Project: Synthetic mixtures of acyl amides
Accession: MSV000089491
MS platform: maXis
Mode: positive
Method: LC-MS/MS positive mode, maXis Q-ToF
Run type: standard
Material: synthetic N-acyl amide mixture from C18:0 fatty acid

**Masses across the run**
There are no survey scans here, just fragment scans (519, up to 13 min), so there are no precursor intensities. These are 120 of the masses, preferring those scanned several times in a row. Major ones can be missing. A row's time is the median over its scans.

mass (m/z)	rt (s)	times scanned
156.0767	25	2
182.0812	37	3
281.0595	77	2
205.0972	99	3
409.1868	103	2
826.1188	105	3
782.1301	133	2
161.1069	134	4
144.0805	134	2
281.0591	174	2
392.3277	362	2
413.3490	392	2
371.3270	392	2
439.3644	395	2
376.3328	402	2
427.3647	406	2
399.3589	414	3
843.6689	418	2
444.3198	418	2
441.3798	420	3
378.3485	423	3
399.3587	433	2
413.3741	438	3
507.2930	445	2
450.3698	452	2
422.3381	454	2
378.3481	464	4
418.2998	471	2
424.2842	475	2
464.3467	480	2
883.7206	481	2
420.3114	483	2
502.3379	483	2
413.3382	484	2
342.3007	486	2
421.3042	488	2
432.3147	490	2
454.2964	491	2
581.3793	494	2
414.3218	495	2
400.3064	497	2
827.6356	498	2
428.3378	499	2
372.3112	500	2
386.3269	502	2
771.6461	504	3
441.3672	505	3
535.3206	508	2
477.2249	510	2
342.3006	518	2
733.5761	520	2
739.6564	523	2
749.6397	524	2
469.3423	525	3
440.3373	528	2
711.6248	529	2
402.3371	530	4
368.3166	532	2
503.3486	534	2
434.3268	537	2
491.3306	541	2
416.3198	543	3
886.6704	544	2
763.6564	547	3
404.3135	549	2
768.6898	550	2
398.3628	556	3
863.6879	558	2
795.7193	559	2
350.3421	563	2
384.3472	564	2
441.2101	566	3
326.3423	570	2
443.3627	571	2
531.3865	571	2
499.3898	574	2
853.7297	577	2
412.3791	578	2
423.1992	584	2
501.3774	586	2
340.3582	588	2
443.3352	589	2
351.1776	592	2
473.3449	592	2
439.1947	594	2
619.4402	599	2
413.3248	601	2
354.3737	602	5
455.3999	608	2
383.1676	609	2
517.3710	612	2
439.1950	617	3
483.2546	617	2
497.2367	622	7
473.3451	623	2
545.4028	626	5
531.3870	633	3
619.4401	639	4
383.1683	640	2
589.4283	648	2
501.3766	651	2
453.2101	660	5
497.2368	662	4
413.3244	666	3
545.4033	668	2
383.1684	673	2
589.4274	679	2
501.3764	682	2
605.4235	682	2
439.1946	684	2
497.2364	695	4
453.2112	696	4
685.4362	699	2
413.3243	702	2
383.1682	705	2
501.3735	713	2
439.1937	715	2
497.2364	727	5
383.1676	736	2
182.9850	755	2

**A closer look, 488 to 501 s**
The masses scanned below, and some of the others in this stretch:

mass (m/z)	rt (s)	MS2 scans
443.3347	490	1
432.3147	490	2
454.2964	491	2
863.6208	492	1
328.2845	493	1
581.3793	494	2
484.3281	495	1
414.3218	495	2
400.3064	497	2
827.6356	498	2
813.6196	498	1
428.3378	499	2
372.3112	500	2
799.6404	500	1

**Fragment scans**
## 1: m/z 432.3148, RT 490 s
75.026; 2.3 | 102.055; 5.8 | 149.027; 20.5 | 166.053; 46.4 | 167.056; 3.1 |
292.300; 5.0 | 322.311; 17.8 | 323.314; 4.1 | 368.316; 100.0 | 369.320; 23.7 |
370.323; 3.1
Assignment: Likely formula C23H45NO4S ([M+H]+, ion C23H46NO4S+). Confidence 1.00. Class: Carboxylic acids and derivatives.
Chance of each structure for C23H45NO4S [M+H]+:
13% 4-methylsulfinyl-2-(octadecanoylamino)butanoic acid, CCCCCCCCCCCCCCCCCC(=O)NC(CCS(C)=O)C(=O)O (in silico)
87% not listed
Peak assignments:
102.055: C4H8NO2+
149.027: C5H9O3S+
166.053: C5H12NO3S+
368.316: C22H42NO3+

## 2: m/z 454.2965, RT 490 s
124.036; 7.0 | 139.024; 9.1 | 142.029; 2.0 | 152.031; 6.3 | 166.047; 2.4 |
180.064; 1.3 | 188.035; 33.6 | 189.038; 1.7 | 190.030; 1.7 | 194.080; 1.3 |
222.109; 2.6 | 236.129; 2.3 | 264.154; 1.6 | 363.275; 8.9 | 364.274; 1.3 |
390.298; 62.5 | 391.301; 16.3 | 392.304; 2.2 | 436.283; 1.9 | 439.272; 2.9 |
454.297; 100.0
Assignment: Elutes with scan 1, and together they fit one molecule, C23H45NO4S, as [M+H]+ there and [M+Na]+ here. That would make the ion C23H45NNaO4S+.
Chance of each structure for C23H45NO4S [M+Na]+:
13% 4-methylsulfinyl-2-(octadecanoylamino)butanoic acid, CCCCCCCCCCCCCCCCCC(=O)NC(CCS(C)=O)C(=O)O (in silico)
87% not listed
Peak assignments:
124.036: C4H7NNaO2+
152.031: C5H7NNaO3+
188.035: C5H11NNaO3S+
222.109: C10H17NNaO3+
390.298: C22H41NNaO3+
454.297: C23H45NNaO4S+ precursor

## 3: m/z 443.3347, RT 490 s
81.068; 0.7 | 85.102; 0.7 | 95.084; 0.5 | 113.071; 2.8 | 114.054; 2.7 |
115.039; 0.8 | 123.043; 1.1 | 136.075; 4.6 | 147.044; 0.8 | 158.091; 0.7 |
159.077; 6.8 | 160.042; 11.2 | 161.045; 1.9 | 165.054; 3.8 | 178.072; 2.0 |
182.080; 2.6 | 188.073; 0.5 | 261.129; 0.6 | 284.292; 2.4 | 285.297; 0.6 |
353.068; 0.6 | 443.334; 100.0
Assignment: Fragments with one fitting formula: 115.039 C5H7O3+, 113.071 C5H9N2O+, 85.102 C6H13+.

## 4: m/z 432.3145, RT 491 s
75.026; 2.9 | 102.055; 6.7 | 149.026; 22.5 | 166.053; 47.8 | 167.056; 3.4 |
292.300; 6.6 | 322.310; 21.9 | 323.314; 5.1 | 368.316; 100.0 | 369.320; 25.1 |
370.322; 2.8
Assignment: Likely formula C23H45NO4S ([M+H]+, ion C23H46NO4S+).

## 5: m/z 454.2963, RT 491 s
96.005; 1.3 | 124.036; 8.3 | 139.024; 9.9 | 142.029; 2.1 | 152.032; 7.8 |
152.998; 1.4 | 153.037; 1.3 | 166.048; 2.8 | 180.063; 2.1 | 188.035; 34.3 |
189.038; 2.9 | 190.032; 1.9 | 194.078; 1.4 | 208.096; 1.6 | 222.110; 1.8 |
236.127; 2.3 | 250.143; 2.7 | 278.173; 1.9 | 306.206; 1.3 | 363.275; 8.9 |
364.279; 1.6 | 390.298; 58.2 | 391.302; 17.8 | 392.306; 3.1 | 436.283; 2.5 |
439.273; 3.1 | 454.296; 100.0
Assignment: Appears at about the same time as scan 1, and together they fit one molecule, C23H45NO4S, as [M+H]+ there and [M+Na]+ here. So this ion is probably C23H45NNaO4S+.

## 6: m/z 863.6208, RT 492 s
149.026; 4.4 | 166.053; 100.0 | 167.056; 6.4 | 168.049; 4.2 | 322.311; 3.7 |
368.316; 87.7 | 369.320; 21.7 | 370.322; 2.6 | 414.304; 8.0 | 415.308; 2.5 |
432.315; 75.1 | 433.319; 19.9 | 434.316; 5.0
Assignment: Appears at about the same time as scan 1, and together they fit one molecule, C23H45NO4S, as [M+H]+ there and [2M+H]+ here. The ion is then C46H91N2O8S2+.
Peak assignments:
149.026: C5H9O3S+
166.053: C5H12NO3S+
168.049: C4H10NO6+
368.316: C22H42NO3+
432.315: C26H44N2OS+•

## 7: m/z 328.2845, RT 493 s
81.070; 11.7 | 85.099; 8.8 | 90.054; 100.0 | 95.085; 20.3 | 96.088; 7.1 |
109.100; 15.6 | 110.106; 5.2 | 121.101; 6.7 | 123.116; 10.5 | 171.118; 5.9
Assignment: Likely formula C19H37NO3 ([M+H]+, ion C19H38NO3+). Confidence 0.96. Class: Carboxylic acids and derivatives.
Peak assignments:
81.070: C6H9+
90.054: C3H8NO2+
95.085: C7H11+
109.100: C8H13+
121.101: C9H13+
123.116: C9H15+

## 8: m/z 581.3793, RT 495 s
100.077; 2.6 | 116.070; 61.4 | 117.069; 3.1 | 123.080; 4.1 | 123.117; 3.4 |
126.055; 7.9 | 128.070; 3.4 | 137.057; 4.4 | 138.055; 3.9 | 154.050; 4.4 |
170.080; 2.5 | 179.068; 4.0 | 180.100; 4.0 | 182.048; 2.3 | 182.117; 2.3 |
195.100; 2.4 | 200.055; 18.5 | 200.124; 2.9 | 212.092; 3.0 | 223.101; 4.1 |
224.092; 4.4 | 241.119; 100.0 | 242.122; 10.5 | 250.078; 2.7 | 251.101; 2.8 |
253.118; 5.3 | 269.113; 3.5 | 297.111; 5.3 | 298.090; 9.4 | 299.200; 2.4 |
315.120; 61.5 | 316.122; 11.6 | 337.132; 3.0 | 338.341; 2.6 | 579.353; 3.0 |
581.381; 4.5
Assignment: Fragments with one fitting formula: 126.055 C6H8NO2+, 116.070 C5H10NO2+.

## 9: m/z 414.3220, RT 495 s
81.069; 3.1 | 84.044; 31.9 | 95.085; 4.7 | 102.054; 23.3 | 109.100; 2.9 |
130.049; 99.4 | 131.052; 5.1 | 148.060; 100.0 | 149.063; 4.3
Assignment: [M+H]+, C23H43NO5, CCCCCCCCCCCCCCCCCC(=O)NC(CCC(=O)O)C(=O)O, Glu-C18:0 [level 2] Branching and double-bond position are not determined by this spectrum.
Peak assignments:
81.069: C6H9+
84.044: C4H6NO+
95.085: C7H11+
102.054: C4H8NO2+
109.100: C8H13+
130.049: C5H8NO3+
148.060: C5H10NO4+

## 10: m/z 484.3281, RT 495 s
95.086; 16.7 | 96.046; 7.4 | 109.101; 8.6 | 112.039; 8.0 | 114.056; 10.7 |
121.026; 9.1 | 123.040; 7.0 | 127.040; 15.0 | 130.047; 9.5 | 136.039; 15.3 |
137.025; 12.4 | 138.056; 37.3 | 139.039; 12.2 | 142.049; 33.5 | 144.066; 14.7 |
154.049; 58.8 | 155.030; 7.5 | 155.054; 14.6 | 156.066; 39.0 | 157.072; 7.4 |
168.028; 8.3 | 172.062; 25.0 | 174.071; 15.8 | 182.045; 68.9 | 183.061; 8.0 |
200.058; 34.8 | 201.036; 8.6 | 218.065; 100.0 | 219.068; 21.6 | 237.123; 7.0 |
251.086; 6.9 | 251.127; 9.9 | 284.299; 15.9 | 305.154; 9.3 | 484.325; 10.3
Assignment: Fragments with one fitting formula: 154.049 C7H8NO3+, 139.039 C7H7O3+, 112.039 C5H6NO2+, 109.101 C8H13+.

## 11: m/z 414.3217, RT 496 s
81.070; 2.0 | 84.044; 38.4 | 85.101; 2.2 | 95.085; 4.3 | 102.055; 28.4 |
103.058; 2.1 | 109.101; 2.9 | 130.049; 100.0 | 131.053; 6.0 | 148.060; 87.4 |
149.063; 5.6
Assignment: Putatively Glu-C18:0 (C23H43NO5, [M+H]+): CCCCCCCCCCCCCCCCCC(=O)NC(CCC(=O)O)C(=O)O The spectrum does not place double bonds or branches.
Peak assignments:
81.070: C6H9+
84.044: C4H6NO+
85.101: C6H13+
95.085: C7H11+
102.055: C4H8NO2+
109.101: C8H13+
130.049: C5H8NO3+
148.060: C5H10NO4+

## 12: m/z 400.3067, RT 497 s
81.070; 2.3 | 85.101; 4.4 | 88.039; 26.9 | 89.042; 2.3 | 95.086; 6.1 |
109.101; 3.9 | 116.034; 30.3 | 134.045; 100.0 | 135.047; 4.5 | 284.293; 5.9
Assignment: Likely formula C22H41NO5 ([M+H]+, ion C22H42NO5+). Confidence 0.99. Class: Carboxylic acids and derivatives.
Peak assignments:
85.101: C6H13+
88.039: C3H6NO2+
95.086: C7H11+
116.034: C4H6NO3+
134.045: C4H8NO4+

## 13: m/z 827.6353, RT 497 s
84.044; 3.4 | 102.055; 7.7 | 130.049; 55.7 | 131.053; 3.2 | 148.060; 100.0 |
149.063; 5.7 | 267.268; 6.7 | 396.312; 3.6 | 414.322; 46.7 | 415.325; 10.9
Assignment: Elutes with scan 9, and together they fit one molecule, C23H43NO5, as [M+H]+ there and [2M+H]+ here. The ion is then C46H87N2O10+.
Peak assignments:
102.055: C4H8NO2+
130.049: C5H8NO3+
148.060: C5H10NO4+
267.268: C18H35O+
414.322: C26H42N2O2+•

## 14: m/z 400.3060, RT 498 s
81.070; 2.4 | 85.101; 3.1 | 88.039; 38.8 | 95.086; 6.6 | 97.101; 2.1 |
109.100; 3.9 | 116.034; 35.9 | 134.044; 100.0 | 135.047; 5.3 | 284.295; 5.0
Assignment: Likely formula C22H41NO5 ([M+H]+, ion C22H42NO5+). Confidence 0.99. Class: Carboxylic acids and derivatives.
Peak assignments:
88.039: C3H6NO2+
95.086: C7H11+
116.034: C4H6NO3+
134.044: C4H8NO4+

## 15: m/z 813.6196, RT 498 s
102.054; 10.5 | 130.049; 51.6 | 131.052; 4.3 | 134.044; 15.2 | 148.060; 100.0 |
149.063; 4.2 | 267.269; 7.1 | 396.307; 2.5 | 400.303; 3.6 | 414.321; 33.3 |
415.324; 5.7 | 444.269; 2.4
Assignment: Fragments with one fitting formula: 148.060 C5H10NO4+, 130.049 C5H8NO3+, 102.054 C4H8NO2+.

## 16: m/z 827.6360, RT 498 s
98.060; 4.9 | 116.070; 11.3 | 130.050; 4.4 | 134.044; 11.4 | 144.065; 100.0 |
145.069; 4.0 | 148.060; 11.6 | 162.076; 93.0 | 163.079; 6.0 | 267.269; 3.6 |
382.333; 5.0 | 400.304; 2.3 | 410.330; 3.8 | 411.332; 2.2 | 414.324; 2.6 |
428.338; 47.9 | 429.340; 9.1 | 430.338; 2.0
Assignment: Appears at about the same time as scan 9, and the two masses fit one molecule, C23H43NO5, as [M+H]+ there and [2M+H]+ here. So this ion is probably C46H87N2O10+.
Peak assignments:
98.060: C5H8NO+
116.070: C5H10NO2+
130.050: C5H8NO3+
134.044: C4H8NO4+
144.065: C6H10NO3+
148.060: C5H10NO4+
162.076: C6H12NO4+
428.338: C27H44N2O2+•

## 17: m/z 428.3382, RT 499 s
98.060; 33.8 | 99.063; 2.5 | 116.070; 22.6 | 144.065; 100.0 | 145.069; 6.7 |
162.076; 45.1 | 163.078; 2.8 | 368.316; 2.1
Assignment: C24H45NO5, [M+H]+, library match (level 2). SMILES CCCCCCCCCCCCCCCCCC(=O)NC(CCCC(=O)O)C(=O)O Chain isomers are possible.
Peak assignments:
98.060: C5H8NO+
116.070: C5H10NO2+
144.065: C6H10NO3+
162.076: C6H12NO4+

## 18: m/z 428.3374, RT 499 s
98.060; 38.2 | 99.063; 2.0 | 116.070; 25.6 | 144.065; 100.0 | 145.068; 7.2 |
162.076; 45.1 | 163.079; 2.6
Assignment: [M+H]+ of C24H45NO5; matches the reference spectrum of CCCCCCCCCCCCCCCCCC(=O)NC(CCCC(=O)O)C(=O)O. Chain isomers are possible.
Peak assignments:
98.060: C5H8NO+
116.070: C5H10NO2+
144.065: C6H10NO3+
162.076: C6H12NO4+

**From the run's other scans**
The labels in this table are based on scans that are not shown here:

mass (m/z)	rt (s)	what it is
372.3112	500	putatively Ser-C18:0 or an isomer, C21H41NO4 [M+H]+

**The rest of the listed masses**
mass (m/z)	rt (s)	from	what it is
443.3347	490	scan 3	no label
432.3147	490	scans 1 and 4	probably C23H45NO4S [M+H]+
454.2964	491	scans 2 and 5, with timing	probably [M+Na]+ of the molecule that gives 432.3147 (C23H45NO4S)
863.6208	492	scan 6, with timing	probably [2M+H]+ of the molecule that gives 432.3147 (C23H45NO4S)
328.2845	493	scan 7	probably C19H37NO3 [M+H]+
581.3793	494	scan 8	no label
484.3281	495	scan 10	no label
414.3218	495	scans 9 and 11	putatively Glu-C18:0 or an isomer, C23H43NO5 [M+H]+
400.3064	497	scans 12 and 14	probably C22H41NO5 [M+H]+
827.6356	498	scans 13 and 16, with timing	probably [2M+H]+ of the molecule that gives 414.3218 (putatively Glu-C18:0 or an isomer)
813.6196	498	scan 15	no label
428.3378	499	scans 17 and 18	putatively CCCCCCCCCCCCCCCCCC(=O)NC(CCCC(=O)O)C(=O)O or an isomer, C24H45NO5 [M+H]+
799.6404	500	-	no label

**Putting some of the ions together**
- At 490 s, 3 masses probably come from one molecule, C23H45NO4S: 432.3147 [M+H]+, 454.2964 [M+Na]+ and 863.6208 [2M+H]+.
- At 495 s, 2 masses probably come from one molecule, putatively Glu-C18:0 or an isomer (C23H43NO5): 414.3218 [M+H]+ and 827.6356 [2M+H]+.